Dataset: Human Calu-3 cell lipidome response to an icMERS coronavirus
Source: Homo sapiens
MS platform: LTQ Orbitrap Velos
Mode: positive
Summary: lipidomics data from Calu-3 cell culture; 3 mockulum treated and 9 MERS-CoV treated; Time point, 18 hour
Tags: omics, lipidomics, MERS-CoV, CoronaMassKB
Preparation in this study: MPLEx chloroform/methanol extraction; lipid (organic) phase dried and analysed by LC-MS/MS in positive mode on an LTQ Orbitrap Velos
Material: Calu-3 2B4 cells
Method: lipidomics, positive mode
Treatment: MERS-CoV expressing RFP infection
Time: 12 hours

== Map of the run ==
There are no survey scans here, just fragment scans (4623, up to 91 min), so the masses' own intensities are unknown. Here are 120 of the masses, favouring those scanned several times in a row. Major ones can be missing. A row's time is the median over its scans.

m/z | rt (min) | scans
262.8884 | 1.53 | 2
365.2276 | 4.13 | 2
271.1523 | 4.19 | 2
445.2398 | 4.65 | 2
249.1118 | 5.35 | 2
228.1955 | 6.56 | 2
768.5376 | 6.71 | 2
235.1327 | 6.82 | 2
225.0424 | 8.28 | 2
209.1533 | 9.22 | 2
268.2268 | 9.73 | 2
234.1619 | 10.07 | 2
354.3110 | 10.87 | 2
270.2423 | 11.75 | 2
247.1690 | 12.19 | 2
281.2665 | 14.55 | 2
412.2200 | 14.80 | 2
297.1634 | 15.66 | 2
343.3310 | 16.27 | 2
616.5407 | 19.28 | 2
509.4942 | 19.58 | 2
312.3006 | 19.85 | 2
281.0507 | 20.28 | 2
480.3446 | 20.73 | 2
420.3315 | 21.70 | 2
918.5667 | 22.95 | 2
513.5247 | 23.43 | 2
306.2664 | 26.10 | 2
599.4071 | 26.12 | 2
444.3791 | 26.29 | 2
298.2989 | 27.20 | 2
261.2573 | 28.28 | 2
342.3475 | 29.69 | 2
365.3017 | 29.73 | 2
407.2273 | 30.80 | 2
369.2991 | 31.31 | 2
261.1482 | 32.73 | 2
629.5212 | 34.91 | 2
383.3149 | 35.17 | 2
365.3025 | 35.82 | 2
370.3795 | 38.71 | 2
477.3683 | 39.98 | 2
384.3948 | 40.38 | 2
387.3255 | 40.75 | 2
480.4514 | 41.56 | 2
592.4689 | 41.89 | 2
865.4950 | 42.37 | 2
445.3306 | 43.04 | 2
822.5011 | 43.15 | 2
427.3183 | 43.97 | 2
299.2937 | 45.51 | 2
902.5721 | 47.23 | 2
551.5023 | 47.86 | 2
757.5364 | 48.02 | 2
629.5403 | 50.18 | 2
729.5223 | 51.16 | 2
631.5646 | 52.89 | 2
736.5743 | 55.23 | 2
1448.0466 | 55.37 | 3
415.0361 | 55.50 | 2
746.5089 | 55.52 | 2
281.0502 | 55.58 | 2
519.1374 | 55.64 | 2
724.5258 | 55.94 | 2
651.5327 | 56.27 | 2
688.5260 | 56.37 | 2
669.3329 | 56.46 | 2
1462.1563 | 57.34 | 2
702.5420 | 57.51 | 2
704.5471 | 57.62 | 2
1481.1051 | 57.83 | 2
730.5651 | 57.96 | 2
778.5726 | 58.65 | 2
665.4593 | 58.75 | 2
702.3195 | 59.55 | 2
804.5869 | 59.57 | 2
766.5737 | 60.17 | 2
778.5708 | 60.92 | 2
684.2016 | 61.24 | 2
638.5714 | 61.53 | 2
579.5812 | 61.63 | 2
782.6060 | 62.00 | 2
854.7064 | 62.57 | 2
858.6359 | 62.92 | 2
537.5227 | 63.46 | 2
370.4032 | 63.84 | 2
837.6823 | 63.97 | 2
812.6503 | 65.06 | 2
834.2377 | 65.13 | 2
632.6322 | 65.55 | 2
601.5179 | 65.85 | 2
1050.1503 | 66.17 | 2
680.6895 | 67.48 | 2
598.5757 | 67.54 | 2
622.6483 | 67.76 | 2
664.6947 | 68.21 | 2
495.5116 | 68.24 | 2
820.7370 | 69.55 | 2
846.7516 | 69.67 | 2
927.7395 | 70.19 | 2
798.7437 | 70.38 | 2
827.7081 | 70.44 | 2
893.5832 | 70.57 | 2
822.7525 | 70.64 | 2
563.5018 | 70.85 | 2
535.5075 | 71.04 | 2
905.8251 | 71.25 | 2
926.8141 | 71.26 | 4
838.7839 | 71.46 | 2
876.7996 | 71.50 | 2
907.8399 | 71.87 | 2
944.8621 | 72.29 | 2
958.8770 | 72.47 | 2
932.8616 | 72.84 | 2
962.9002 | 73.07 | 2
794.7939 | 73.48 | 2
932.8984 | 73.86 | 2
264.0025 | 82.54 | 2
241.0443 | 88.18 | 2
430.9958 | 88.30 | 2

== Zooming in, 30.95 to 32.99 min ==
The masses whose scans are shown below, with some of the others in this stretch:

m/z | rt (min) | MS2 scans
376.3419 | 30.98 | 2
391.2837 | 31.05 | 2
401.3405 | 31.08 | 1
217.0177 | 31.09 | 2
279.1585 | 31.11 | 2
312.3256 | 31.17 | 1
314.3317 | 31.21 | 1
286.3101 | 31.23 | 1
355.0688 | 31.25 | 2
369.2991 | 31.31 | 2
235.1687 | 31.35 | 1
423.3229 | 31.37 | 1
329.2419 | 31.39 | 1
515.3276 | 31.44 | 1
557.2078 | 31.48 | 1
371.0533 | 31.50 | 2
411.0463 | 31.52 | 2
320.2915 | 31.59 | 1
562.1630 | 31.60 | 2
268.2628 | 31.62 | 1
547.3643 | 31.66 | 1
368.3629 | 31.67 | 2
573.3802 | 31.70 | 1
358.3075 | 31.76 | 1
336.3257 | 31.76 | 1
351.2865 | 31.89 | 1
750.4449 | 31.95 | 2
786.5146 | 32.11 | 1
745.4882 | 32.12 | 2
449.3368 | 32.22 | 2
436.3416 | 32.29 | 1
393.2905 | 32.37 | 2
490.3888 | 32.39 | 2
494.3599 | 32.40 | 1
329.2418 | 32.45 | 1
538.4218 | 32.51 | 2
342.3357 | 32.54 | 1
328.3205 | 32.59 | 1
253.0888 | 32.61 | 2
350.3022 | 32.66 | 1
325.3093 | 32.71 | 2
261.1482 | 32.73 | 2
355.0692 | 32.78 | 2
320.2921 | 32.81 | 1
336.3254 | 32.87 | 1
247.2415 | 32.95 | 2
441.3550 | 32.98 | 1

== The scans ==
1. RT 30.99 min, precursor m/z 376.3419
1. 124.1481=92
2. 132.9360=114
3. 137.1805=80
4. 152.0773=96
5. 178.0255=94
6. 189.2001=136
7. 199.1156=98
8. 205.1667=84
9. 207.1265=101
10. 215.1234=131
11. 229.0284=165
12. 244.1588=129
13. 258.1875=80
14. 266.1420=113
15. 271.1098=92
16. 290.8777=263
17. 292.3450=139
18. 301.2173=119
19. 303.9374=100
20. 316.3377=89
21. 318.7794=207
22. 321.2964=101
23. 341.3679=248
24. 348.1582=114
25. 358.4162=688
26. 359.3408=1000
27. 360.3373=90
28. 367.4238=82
Best ion formula, uncertain: C21H46NO4+. A better scan would help confirm this. Some main peaks are unassigned, so the spectrum may be mixed.

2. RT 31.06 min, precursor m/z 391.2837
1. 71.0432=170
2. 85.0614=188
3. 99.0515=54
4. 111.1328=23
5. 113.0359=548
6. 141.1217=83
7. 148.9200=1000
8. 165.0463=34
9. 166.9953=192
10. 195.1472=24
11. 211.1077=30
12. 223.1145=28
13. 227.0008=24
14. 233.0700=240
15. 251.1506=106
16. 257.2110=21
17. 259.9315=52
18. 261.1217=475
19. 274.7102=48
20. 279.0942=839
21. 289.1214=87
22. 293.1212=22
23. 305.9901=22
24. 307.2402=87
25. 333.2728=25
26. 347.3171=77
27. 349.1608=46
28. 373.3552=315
Best ion formula, uncertain: C24H39O4+. Some main peaks are unassigned, so the spectrum may be mixed.

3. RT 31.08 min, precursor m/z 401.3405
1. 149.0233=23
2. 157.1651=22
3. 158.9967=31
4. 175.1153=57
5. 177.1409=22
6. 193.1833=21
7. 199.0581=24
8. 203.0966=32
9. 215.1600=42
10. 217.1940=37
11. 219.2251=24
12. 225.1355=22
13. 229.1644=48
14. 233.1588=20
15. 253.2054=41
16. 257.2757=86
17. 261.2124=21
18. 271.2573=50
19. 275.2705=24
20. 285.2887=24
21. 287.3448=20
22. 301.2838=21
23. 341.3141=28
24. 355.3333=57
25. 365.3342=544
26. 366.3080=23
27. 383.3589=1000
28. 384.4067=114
The ion is C27H45O2+. A better scan would help confirm this. Some main peaks are unassigned, so the spectrum may be mixed.

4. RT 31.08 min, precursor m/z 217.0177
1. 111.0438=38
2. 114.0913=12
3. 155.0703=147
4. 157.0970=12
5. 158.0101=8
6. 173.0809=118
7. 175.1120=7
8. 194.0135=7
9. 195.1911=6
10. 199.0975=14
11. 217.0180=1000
By mass alone: 111.0438 C6H7O2+. No confident formula. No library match.

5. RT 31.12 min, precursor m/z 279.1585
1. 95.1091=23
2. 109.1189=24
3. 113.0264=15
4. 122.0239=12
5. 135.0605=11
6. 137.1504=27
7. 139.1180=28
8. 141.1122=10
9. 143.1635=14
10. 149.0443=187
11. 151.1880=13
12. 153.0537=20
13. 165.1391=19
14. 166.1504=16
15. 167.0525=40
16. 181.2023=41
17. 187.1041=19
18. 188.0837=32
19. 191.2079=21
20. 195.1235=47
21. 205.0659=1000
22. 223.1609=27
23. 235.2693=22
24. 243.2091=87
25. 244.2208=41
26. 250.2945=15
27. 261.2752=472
The ion is C16H23O4+. A better scan would help confirm this. Some main peaks are unassigned, so the spectrum may be mixed.

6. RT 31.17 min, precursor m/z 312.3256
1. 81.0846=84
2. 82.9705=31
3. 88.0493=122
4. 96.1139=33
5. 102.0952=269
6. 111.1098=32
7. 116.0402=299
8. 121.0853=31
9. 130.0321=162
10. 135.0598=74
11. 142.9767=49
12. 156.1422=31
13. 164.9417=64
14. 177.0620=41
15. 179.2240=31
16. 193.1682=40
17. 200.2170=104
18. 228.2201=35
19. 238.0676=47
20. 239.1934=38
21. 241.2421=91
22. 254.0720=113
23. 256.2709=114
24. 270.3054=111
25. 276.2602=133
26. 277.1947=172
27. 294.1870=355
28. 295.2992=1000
Best ion formula, uncertain: C20H42NO+.

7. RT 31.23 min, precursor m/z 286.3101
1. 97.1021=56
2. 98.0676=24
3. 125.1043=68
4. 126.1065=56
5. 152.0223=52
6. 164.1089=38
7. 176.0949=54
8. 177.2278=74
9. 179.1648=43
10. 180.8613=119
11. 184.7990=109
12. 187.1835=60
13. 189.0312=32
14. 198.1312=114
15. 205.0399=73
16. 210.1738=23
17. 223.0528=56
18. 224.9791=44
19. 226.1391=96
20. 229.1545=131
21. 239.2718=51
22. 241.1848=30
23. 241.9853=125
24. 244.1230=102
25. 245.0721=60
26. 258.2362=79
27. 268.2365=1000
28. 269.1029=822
Best ion formula, uncertain: C18H40NO+. Some main peaks are unassigned, so the spectrum may be mixed.

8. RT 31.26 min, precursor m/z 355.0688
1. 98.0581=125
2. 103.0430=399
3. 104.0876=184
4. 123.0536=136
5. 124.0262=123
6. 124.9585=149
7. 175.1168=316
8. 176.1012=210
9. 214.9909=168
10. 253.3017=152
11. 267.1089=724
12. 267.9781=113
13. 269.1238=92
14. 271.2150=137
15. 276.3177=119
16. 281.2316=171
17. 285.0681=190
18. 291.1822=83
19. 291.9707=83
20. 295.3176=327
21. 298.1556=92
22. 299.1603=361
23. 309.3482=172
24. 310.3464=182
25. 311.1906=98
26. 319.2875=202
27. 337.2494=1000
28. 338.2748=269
Reads as siloxane background ion. A better scan would help confirm this. Confidence 0.93.

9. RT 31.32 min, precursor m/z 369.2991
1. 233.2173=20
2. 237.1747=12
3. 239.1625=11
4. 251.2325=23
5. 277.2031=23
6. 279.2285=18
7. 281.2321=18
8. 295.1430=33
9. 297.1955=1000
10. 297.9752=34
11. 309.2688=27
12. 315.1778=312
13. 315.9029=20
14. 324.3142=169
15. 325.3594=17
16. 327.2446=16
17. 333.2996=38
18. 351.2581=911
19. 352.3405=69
Best ion formula, uncertain: C22H41O4+. A better scan would help confirm this. Some main peaks are unassigned, so the spectrum may be mixed.

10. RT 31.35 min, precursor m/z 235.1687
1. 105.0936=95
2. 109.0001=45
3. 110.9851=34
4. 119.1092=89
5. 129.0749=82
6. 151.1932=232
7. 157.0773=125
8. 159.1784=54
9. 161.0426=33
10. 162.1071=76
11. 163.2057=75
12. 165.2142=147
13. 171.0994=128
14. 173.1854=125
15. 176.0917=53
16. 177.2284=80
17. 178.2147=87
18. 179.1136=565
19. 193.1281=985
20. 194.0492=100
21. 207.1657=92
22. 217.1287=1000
Best ion formula, uncertain: C15H23O2+. A better scan would help confirm this. Some main peaks are unassigned, so the spectrum may be mixed.

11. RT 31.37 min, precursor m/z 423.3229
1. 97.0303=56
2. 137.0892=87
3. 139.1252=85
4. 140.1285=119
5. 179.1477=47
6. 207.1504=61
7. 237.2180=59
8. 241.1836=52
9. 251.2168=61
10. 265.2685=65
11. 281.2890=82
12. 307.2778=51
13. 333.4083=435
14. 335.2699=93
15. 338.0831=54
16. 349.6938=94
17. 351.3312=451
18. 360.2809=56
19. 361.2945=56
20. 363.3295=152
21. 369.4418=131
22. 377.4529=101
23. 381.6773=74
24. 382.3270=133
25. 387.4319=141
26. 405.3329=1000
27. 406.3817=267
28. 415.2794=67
The ion is C27H44NaO2+. Another ion of the same compound would help confirm this. Some main peaks are unassigned, so the spectrum may be mixed.

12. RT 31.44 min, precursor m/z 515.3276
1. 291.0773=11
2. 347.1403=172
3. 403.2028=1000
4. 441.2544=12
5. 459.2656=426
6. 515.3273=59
Ion C31H48O4P+, likely [M+H]+ of C31H47O4P; structure open. Confidence 0.85.
Peak formulas, by exact mass: 347.1403 C19H24O4P+ loss of C12H24 | 403.2028 C23H32O4P+ loss of C8H16 | 459.2656 C27H40O4P+ loss of C4H8 | 515.3273 precursor

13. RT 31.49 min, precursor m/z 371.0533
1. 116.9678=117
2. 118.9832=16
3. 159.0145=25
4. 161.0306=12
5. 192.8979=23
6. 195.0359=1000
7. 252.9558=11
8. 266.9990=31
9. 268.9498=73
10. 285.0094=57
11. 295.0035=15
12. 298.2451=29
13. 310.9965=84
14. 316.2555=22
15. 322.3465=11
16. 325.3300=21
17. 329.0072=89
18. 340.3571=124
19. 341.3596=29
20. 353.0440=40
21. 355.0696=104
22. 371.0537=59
Reads as metal adduct ion. A better scan would help confirm this. Confidence 0.76.

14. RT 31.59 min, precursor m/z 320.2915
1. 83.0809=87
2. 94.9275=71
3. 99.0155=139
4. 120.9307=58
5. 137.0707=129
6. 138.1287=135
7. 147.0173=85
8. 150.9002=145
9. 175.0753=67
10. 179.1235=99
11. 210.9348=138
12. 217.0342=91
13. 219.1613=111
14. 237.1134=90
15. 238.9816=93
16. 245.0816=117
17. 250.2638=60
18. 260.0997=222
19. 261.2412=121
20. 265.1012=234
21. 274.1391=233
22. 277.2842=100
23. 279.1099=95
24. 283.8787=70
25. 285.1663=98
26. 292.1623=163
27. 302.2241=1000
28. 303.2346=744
Best ion formula, uncertain: C19H39NNaO+. Another ion of the same compound would help confirm this. Some main peaks are unassigned, so the spectrum may be mixed.

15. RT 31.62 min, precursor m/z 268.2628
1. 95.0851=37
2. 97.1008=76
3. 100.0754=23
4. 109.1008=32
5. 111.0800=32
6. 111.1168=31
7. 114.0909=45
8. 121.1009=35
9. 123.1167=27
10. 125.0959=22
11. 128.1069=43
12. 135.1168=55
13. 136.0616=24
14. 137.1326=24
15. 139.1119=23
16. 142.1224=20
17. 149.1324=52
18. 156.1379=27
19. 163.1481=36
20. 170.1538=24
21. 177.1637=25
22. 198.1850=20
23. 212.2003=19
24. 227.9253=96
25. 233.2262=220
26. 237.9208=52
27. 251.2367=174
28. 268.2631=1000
A weak lead: FA 17:1 amide, C17H33NO, [M+H]+. Confidence 0.55.
Peak formulas, by exact mass: 95.0851 C7H11+ loss of C10H23NO | 97.1008 C7H13+ loss of C10H21NO | 100.0754 C5H10NO+ loss of C12H24 | 109.1008 C8H13+ loss of C9H21NO | 111.0800 C7H11O+ loss of C10H23N | 111.1168 C8H15+ loss of C9H19NO | 114.0909 C6H12NO+ loss of C11H22 | 121.1009 C9H13+ | 123.1167 C9H15+ loss of C8H19NO | 125.0959 C8H13O+ loss of C9H21N | 128.1069 C7H14NO+ loss of C10H20 | 135.1168 C10H15+ | 137.1326 C10H17+ loss of C7H17NO | 139.1119 C9H15O+ loss of C8H19N | 142.1224 C8H16NO+ loss of C9H18 | 156.1379 C9H18NO+ loss of C8H16 | 170.1538 C10H20NO+ loss of C7H14 | 198.1850 C12H24NO+ loss of C5H10 | 212.2003 C13H26NO+ loss of C4H8 | 233.2262 C17H29+ loss of H2O + NH3 | 251.2367 C17H31O+ loss of NH3 | 268.2631 precursor

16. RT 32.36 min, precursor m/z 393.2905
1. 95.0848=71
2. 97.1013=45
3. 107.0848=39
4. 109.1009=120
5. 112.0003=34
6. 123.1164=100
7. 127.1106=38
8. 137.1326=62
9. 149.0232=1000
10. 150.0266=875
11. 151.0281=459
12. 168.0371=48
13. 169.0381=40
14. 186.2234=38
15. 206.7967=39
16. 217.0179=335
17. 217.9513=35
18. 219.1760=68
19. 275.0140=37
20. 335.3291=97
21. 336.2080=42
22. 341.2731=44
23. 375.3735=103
By mass alone: 137.1326 C10H17+, 123.1164 C9H15+, 109.1009 C8H13+, 95.0848 C7H11+. No confident formula. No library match.

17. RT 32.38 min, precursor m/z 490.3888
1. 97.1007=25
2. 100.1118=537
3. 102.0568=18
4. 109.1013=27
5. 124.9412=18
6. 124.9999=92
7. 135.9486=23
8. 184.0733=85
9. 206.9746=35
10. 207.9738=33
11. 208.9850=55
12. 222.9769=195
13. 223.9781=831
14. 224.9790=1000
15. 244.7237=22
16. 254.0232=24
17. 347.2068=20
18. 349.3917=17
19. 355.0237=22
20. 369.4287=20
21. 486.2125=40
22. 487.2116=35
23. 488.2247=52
Best ion formula, uncertain: C30H52NO4+. A better scan would help confirm this. Some main peaks are unassigned, so the spectrum may be mixed.

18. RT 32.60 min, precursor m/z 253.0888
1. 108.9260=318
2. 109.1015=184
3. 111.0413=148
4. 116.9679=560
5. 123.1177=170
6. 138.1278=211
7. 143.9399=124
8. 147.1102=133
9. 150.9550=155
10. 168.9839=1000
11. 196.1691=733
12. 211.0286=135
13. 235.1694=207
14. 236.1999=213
By mass alone: 109.1015 C8H13+. No confident formula. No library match.

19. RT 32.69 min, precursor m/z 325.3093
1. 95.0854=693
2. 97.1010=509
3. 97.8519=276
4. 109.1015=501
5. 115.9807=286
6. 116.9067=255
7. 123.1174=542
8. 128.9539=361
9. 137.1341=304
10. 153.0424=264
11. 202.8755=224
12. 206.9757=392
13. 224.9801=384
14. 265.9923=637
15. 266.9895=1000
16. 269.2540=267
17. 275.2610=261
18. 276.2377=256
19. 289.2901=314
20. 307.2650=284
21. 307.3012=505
Best ion formula, uncertain: C21H41O2+.

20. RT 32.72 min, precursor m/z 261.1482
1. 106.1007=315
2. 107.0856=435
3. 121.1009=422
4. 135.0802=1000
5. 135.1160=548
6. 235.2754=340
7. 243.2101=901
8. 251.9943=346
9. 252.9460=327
Best ion formula, uncertain: C16H21O3+. A better scan would help confirm this. Confidence 0.77.
Peak formulas, by exact mass: 107.0856 C8H11+ loss of C8H10O3 | 121.1009 C9H13+ loss of C7H8O3 | 135.0802 C9H11O+ loss of C7H10O2 | 135.1160 C10H15+ loss of C6H6O3

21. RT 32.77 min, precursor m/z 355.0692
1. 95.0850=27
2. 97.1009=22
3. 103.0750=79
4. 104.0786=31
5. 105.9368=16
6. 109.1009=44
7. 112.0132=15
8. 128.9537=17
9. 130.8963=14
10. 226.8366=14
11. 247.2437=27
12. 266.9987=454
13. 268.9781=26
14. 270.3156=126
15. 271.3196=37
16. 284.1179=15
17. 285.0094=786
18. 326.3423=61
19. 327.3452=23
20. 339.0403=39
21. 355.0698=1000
Reads as siloxane background ion. Confidence 0.95.

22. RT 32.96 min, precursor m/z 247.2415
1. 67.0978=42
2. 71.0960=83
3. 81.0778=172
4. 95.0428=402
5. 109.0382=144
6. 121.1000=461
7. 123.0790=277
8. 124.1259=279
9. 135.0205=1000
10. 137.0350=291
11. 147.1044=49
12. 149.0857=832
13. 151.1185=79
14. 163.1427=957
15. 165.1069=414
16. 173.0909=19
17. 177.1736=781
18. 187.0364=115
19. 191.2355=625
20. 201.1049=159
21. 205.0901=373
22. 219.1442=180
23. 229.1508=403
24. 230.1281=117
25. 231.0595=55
The ion is C18H31+. A better scan would help confirm this. Some main peaks are unassigned, so the spectrum may be mixed.

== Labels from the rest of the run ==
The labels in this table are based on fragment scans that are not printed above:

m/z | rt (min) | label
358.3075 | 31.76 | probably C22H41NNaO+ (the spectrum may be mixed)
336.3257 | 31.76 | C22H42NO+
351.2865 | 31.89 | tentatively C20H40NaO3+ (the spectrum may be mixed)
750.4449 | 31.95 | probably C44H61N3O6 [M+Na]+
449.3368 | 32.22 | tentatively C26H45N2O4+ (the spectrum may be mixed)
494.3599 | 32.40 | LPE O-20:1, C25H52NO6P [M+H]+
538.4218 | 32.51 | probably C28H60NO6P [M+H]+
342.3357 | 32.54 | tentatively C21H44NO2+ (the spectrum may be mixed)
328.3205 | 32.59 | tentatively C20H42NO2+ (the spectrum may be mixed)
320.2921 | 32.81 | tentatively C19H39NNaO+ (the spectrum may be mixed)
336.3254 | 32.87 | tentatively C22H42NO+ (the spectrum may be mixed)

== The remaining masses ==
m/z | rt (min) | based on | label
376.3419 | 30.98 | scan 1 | tentatively C21H46NO4+ (the spectrum may be mixed)
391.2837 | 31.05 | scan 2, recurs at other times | tentatively C24H39O4+ (the spectrum may be mixed) (perhaps background, or a peak's tail)
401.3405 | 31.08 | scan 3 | probably C27H45O2+ (the spectrum may be mixed)
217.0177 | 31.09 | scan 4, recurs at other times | unassigned (perhaps background, or a peak's tail)
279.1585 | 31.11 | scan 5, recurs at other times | probably C16H23O4+ (the spectrum may be mixed) (perhaps background, or a peak's tail)
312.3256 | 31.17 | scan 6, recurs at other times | tentatively C20H42NO+ (perhaps background, or a peak's tail)
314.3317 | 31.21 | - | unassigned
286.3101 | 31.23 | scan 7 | tentatively C18H40NO+ (the spectrum may be mixed)
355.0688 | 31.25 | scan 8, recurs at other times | probably a siloxane background ion (perhaps background, or a peak's tail)
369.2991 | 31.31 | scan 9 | tentatively C22H41O4+ (the spectrum may be mixed)
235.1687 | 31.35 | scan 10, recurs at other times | tentatively C15H23O2+ (the spectrum may be mixed) (perhaps background, or a peak's tail)
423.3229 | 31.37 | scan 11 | probably C27H44NaO2+ (the spectrum may be mixed)
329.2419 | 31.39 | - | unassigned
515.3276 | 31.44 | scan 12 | probably C31H47O4P [M+H]+
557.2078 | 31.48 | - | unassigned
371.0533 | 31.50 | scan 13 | probably a metal adduct ion
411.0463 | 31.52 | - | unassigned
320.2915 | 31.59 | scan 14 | tentatively C19H39NNaO+ (the spectrum may be mixed)
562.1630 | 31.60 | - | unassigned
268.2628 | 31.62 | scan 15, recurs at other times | tentatively FA 17:1 amide, C17H33NO [M+H]+, usually a lab contaminant (perhaps background, or a peak's tail)
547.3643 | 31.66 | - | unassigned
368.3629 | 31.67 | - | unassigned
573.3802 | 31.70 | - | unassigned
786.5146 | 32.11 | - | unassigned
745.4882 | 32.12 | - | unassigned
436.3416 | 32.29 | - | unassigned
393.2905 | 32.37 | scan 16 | unassigned
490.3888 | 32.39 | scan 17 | tentatively C30H52NO4+ (the spectrum may be mixed)
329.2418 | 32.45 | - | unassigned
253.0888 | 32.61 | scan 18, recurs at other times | unassigned (perhaps background, or a peak's tail)
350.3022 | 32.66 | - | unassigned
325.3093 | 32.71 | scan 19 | tentatively C21H41O2+
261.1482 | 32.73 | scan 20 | tentatively C16H21O3+
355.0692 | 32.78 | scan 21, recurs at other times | probably a siloxane background ion (perhaps background, or a peak's tail)
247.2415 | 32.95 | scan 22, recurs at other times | probably C18H31+ (the spectrum may be mixed) (perhaps background, or a peak's tail)
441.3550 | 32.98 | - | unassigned